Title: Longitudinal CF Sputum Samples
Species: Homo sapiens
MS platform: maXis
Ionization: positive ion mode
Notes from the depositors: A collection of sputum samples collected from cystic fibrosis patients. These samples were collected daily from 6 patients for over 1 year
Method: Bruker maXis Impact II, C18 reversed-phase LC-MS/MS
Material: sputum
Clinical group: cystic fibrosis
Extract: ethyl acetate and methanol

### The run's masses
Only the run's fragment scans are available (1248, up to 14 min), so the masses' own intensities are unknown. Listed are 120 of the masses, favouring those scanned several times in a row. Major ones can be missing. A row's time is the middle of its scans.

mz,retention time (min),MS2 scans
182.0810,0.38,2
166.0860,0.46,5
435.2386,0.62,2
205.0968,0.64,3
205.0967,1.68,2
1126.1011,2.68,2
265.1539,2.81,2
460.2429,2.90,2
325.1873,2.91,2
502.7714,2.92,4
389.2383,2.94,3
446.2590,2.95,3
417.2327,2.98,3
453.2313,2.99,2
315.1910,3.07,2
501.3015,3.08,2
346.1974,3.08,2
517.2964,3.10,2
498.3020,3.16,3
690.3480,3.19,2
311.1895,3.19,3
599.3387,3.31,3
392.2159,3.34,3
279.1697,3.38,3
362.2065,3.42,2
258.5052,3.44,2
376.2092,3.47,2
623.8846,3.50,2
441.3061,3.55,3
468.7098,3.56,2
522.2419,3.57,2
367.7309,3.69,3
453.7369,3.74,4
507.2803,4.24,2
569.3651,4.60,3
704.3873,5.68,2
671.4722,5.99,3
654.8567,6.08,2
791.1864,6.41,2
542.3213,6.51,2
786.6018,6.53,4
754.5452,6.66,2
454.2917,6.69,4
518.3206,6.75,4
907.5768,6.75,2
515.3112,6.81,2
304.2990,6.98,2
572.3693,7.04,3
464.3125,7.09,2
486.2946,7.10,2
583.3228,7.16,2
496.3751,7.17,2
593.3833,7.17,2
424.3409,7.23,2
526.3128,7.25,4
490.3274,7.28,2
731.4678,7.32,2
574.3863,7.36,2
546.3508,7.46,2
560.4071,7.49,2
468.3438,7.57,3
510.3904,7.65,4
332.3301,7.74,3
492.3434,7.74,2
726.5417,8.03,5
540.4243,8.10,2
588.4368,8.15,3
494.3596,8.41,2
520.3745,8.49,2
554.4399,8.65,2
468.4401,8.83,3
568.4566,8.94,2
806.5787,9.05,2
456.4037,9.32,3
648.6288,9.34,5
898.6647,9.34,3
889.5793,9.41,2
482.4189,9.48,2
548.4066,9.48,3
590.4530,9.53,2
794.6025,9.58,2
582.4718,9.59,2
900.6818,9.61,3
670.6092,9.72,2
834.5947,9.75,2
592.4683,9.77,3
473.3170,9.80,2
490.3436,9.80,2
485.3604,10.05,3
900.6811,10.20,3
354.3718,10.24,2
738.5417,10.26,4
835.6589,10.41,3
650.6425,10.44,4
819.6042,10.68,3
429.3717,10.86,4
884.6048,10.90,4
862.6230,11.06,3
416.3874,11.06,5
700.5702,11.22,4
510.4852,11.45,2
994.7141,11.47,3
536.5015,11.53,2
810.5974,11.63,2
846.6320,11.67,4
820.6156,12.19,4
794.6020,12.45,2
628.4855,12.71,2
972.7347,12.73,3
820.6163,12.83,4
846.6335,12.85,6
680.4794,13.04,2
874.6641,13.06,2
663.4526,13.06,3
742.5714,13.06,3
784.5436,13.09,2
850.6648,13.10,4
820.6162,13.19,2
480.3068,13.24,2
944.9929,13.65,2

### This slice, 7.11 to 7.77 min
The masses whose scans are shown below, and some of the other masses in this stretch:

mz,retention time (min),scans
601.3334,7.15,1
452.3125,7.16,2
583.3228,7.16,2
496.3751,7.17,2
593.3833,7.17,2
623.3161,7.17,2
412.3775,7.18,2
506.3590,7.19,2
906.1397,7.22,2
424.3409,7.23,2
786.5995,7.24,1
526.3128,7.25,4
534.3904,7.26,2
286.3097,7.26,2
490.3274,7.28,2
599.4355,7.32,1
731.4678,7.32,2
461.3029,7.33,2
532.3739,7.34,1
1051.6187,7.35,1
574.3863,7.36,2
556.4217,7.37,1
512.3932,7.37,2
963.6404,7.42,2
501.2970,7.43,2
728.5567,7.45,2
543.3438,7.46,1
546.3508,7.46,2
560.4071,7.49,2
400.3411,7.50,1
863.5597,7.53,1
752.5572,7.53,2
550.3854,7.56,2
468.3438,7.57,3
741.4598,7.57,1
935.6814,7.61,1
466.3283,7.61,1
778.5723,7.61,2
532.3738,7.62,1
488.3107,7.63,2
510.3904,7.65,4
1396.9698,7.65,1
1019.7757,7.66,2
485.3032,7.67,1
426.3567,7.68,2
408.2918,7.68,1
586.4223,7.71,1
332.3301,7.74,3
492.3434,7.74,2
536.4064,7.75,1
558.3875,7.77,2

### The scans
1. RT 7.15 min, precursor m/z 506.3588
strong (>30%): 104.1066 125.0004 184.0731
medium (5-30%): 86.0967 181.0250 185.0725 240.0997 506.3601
The ion is C26H53NO6P+. Estimated probability 1.00.
Assigned peaks: 506.3601 C26H53NO6P+ precursor; 240.0997 C8H19NO5P+; 184.0731 C5H15NO4P+; 181.0250 C5H10O5P+; 125.0004 C2H6O4P+; 104.1066 C5H14NO+; 86.0967 C5H12N+

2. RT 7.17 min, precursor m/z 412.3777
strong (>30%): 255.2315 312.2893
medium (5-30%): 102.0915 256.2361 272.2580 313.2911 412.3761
Ion C25H50NO3+, likely [M+H]+ of C25H49NO3; structure open. Estimated probability 0.91.
Ranked candidates for C25H49NO3 [M+H]+: CCCCCCCCCCCCCC(=O)OCCN1C(C)(C)CC(O)CC1(C)C (in silico): 20%; none of these: 80%
Assigned peaks: 412.3761 C25H50NO3+ precursor; 312.2893 C19H38NO2+; 272.2580 C16H34NO2+; 255.2315 C16H31O2+; 102.0915 C5H12NO+

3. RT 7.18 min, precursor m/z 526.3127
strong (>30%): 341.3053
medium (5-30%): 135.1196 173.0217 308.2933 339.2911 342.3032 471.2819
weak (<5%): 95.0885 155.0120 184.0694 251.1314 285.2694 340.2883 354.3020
The ion is C24H49NO9P+. Estimated probability 0.99.
Assigned peaks: 341.3053 C21H41O3+; 308.2933 C20H38NO+; 173.0217 C3H10O6P+

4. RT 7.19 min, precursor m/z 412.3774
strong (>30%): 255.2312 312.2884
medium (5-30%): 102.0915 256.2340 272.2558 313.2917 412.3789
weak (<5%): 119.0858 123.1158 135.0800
Ion C25H50NO3+, likely [M+H]+ of C25H49NO3; structure open. Estimated probability 0.92.
Ranked candidates for C25H49NO3 [M+H]+: CCCCCCCCCCCCCC(=O)OCCN1C(C)(C)CC(O)CC1(C)C (in silico): 20%; none of these: 80%
Assigned peaks: 412.3789 C25H50NO3+ precursor; 312.2884 C19H38NO2+; 255.2312 C16H31O2+; 135.0800 C9H11O+; 123.1158 C9H15+; 119.0858 C9H11+; 102.0915 C5H12NO+

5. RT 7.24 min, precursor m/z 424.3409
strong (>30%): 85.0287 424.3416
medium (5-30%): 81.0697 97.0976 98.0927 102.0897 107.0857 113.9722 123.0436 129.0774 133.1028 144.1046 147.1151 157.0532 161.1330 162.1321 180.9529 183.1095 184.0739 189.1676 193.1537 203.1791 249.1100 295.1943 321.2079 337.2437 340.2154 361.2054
The ion is C25H46NO4+. Estimated probability 0.97.
Assigned peaks: 424.3416 C25H46NO4+ precursor; 203.1791 C15H23+; 161.1330 C12H17+; 123.0436 C7H7O2+; 107.0857 C8H11+; 85.0287 C4H5O2+; 81.0697 C6H9+

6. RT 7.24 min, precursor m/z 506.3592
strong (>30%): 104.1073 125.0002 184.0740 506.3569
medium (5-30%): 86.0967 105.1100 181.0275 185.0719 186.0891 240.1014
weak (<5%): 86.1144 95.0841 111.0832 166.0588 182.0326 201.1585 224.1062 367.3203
[M+H]+ of LPC O-18:2, C26H52NO6P. Estimated probability 0.91.
Assigned peaks: 506.3569 C26H53NO6P+ precursor; 367.3203 C23H43O3+; 186.0891 C5H17NO4P+; 184.0740 C5H15NO4P+; 125.0002 C2H6O4P+; 104.1073 C5H14NO+; 86.0967 C5H12N+

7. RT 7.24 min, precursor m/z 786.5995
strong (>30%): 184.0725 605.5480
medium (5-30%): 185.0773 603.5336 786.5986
Level 3: PC 36:2 | C44H84NO8P | [M+H]+.
Assigned peaks: 786.5986 C44H85NO8P+ precursor; 605.5480 C39H73O4+; 603.5336 C39H71O4+; 184.0725 C5H15NO4P+

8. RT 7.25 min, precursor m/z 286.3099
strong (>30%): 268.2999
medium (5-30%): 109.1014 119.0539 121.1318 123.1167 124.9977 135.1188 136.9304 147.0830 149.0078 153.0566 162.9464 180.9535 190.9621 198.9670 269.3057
Ion C18H40NO+, likely [M+H]+ of C18H39NO; structure open. Estimated probability 0.97.
Assigned peaks: 268.2999 C18H38N+ loss of H2O; 123.1167 C9H15+; 109.1014 C8H13+

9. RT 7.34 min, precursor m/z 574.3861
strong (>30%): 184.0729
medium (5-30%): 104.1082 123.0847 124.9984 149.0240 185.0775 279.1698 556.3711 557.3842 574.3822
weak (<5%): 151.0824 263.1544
Level 3: LPC 22:3 | C30H56NO7P | [M+H]+.
Assigned peaks: 574.3822 C30H57NO7P+ precursor; 184.0729 C5H15NO4P+; 149.0240 C8H5O3+

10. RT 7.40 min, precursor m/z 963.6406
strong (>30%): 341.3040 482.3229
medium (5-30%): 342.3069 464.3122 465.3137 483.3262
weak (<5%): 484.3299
The ion is C46H97N2O14P2+. Estimated probability 0.95. Class: Glycerophospholipids.
Assigned peaks: 482.3229 C23H49NO7P+; 464.3122 C23H47NO6P+; 341.3040 C21H41O3+

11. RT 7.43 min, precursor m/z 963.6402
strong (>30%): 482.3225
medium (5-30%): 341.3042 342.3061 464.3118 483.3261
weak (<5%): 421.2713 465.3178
The ion is C46H97N2O14P2+. Estimated probability 0.95. Class: Glycerophospholipids.
Assigned peaks: 482.3225 C23H49NO7P+; 464.3118 C23H47NO6P+; 341.3042 C21H41O3+

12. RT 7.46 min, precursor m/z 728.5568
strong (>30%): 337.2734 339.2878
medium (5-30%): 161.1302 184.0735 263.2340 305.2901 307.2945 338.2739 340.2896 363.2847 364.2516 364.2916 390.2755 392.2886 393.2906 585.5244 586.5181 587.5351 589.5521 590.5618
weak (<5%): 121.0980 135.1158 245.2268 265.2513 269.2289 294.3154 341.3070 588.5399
The ion is C41H79NO7P+. Estimated probability 1.00.
Assigned peaks: 589.5521 C39H73O3+; 586.5181 C38H68NO3+; 585.5244 C39H69O3+; 390.2755 C20H41NO4P+; 339.2878 C21H39O3+; 337.2734 C21H37O3+; 294.3154 C20H40N+; 265.2513 C18H33O+; 245.2268 C18H29+; 184.0735 C5H15NO4P+; 135.1158 C10H15+

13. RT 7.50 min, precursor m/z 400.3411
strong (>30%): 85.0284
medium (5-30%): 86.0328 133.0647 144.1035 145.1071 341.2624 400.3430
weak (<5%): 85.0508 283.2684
The ion is C23H46NO4+. Estimated probability 0.99.
Assigned peaks: 400.3430 C23H46NO4+ precursor; 133.0647 C9H9O+; 85.0284 C4H5O2+

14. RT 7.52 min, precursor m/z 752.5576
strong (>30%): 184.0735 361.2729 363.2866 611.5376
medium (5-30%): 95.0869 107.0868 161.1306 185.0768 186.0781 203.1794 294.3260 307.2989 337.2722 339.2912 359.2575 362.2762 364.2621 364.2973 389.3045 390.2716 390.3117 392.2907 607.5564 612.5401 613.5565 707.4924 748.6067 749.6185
The ion is C43H79NO7P+. Estimated probability 0.99.
Assigned peaks: 613.5565 C41H73O3+; 611.5376 C41H71O3+; 392.2907 C20H43NO4P+; 390.3117 C21H45NO3P+; 389.3045 C25H41O3+; 364.2973 C19H43NO3P+; 361.2729 C23H37O3+; 359.2575 C23H35O3+; 339.2912 C24H37N+•; 337.2722 C21H37O3+; 307.2989 C21H39O+; 203.1794 C15H23+; 184.0735 C5H15NO4P+

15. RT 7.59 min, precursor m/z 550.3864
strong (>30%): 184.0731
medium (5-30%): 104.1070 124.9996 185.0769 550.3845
Lipid: LPC 20:1 (C28H56NO7P, [M+H]+).
Assigned peaks: 550.3845 C28H57NO7P+ precursor; 184.0731 C5H15NO4P+; 124.9996 C2H6O4P+; 104.1070 C5H14NO+

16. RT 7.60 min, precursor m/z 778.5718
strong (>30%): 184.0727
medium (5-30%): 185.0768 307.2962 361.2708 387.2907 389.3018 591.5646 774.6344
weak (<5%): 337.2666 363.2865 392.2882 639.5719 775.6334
The ion is C45H81NO7P+. Estimated probability 0.96. Class: Glycerophospholipids.
Assigned peaks: 639.5719 C43H75O3+; 387.2907 C25H39O3+; 184.0727 C5H15NO4P+

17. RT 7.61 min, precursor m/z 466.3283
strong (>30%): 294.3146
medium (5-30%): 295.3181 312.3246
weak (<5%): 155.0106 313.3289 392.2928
The ion is C23H49NO6P+. Estimated probability 1.00.
Assigned peaks: 392.2928 C20H43NO4P+ loss of C3H6O2; 312.3246 C20H42NO+; 294.3146 C20H40N+; 155.0106 C3H8O5P+

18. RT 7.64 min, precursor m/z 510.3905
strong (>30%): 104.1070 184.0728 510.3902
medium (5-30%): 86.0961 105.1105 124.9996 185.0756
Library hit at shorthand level: LPC O-18:0 | C26H56NO6P | [M+H]+. The spectrum gives chain length, not branching or attachment site.
Assigned peaks: 510.3902 C26H57NO6P+ precursor; 184.0728 C5H15NO4P+; 124.9996 C2H6O4P+; 104.1070 C5H14NO+; 86.0961 C5H12N+

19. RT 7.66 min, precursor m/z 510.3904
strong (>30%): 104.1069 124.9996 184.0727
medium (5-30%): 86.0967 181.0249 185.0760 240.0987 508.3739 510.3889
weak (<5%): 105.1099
Lipid LPC O-18:0 (C26H56NO6P, [M+H]+), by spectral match. The spectrum gives chain length, not branching or attachment site.
Assigned peaks: 510.3889 C26H57NO6P+ precursor; 184.0727 C5H15NO4P+; 124.9996 C2H6O4P+; 104.1069 C5H14NO+; 86.0967 C5H12N+

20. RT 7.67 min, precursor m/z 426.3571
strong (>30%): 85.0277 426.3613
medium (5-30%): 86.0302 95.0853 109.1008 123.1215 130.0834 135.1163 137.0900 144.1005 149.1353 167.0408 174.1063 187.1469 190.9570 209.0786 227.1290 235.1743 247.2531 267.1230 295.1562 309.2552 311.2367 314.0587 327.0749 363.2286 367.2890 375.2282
The ion is C25H48NO4+. Estimated probability 0.99.
Assigned peaks: 426.3613 C25H48NO4+ precursor; 135.1163 C10H15+; 109.1008 C8H13+; 95.0853 C7H11+; 85.0277 C4H5O2+

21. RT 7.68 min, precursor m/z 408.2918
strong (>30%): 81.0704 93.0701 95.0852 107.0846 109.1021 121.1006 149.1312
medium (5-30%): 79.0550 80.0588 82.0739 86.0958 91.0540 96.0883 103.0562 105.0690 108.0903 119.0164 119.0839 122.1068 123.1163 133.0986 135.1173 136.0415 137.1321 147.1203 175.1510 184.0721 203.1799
The ion is C24H42NO2S+. Estimated probability 0.97.
Assigned peaks: 203.1799 C15H23+; 175.1510 C10H23S+; 147.1203 C8H19S+; 137.1321 C10H17+; 135.1173 C10H15+; 123.1163 C9H15+; 121.1006 C9H13+; 119.0164 C4H7O2S+; 107.0846 C8H11+; 105.0690 C8H9+; 95.0852 C7H11+; 93.0701 C7H9+; 91.0540 C7H7+; 86.0958 C5H12N+; 81.0704 C6H9+; 79.0550 C6H7+

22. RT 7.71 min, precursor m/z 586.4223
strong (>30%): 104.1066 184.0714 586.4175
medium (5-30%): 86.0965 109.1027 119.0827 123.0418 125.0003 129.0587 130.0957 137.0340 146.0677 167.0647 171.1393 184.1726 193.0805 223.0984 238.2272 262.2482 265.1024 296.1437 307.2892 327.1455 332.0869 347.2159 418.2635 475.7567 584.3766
The ion is C32H61NO6P+. Estimated probability 0.93.
Assigned peaks: 586.4175 C32H61NO6P+ precursor; 125.0003 C2H6O4P+; 104.1066 C5H14NO+; 86.0965 C5H12N+

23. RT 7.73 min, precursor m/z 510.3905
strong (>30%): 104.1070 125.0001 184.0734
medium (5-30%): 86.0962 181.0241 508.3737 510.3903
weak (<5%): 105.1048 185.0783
[M+H]+ of C26H56NO6P. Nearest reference: LPC O-18:0; the fit is partial. Branching and the place of the chain on the backbone are not determined.
Assigned peaks: 510.3903 C26H57NO6P+ precursor; 184.0734 C5H15NO4P+; 125.0001 C2H6O4P+; 104.1070 C5H14NO+; 86.0962 C5H12N+

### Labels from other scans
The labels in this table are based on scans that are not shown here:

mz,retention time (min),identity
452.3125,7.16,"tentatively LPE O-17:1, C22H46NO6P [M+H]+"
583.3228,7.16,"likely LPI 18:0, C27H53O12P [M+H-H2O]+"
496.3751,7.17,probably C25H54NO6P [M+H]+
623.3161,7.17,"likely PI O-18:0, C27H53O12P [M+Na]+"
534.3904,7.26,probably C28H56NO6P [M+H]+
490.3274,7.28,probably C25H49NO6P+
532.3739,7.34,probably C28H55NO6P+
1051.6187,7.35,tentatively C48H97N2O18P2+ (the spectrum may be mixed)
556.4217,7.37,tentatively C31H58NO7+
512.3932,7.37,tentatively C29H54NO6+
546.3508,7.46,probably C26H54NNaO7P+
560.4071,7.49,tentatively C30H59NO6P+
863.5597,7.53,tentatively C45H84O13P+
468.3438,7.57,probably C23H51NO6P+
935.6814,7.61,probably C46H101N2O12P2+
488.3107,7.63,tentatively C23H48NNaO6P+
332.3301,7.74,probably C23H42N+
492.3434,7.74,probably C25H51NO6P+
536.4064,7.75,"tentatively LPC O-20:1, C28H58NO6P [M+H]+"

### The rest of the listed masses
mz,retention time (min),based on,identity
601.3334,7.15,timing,probably [M+H]+ of the molecule that gives 623.3161 (likely PI O-18:0)
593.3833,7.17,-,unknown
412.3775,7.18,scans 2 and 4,probably C25H49NO3 [M+H]+
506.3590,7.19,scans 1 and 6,"LPC O-18:2, C26H52NO6P [M+H]+"
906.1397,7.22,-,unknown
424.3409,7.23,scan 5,C25H46NO4+
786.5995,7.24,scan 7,"PC 36:2, C44H84NO8P [M+H]+"
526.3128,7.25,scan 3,C24H49NO9P+
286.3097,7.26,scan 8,probably C18H39NO [M+H]+
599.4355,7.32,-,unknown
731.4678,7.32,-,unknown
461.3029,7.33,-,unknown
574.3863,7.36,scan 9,"LPC 22:3, C30H56NO7P [M+H]+"
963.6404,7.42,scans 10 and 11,C46H97N2O14P2+
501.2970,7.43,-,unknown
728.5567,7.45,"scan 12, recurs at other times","C41H79NO7P+ (perhaps background, or a peak's tail)"
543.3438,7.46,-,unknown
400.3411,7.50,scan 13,C23H46NO4+
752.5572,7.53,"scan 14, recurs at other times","C43H79NO7P+ (perhaps background, or a peak's tail)"
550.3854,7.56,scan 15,"LPC 20:1, C28H56NO7P [M+H]+"
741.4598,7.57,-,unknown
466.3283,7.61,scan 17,C23H49NO6P+
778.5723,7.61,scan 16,C45H81NO7P+
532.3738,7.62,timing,probably [M+Na]+ of the molecule that gives 510.3904 (putatively LPC O-18:0)
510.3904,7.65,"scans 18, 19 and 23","putatively LPC O-18:0, C26H56NO6P [M+H]+"
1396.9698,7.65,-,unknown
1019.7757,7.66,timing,probably [2M+H]+ of the molecule that gives 510.3904 (putatively LPC O-18:0)
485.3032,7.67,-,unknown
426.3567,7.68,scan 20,C25H48NO4+
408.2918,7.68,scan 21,C24H42NO2S+
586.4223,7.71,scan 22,C32H61NO6P+
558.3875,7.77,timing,probably [M+Na]+ of the molecule that gives 536.4064 (tentatively LPC O-20:1)

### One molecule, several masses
- At 7.17 min, 2 masses probably come from one molecule, likely PI O-18:0 (C27H53O12P): 623.3161 [M+Na]+ and 601.3334 [M+H]+.
- At 7.65 min, 3 masses probably come from one molecule, putatively LPC O-18:0 (C26H56NO6P): 510.3904 [M+H]+, 532.3738 [M+Na]+ and 1019.7757 [2M+H]+.
- At 7.75 min, 2 masses probably come from one molecule, tentatively LPC O-20:1 (C28H58NO6P): 536.4064 [M+H]+ and 558.3875 [M+Na]+.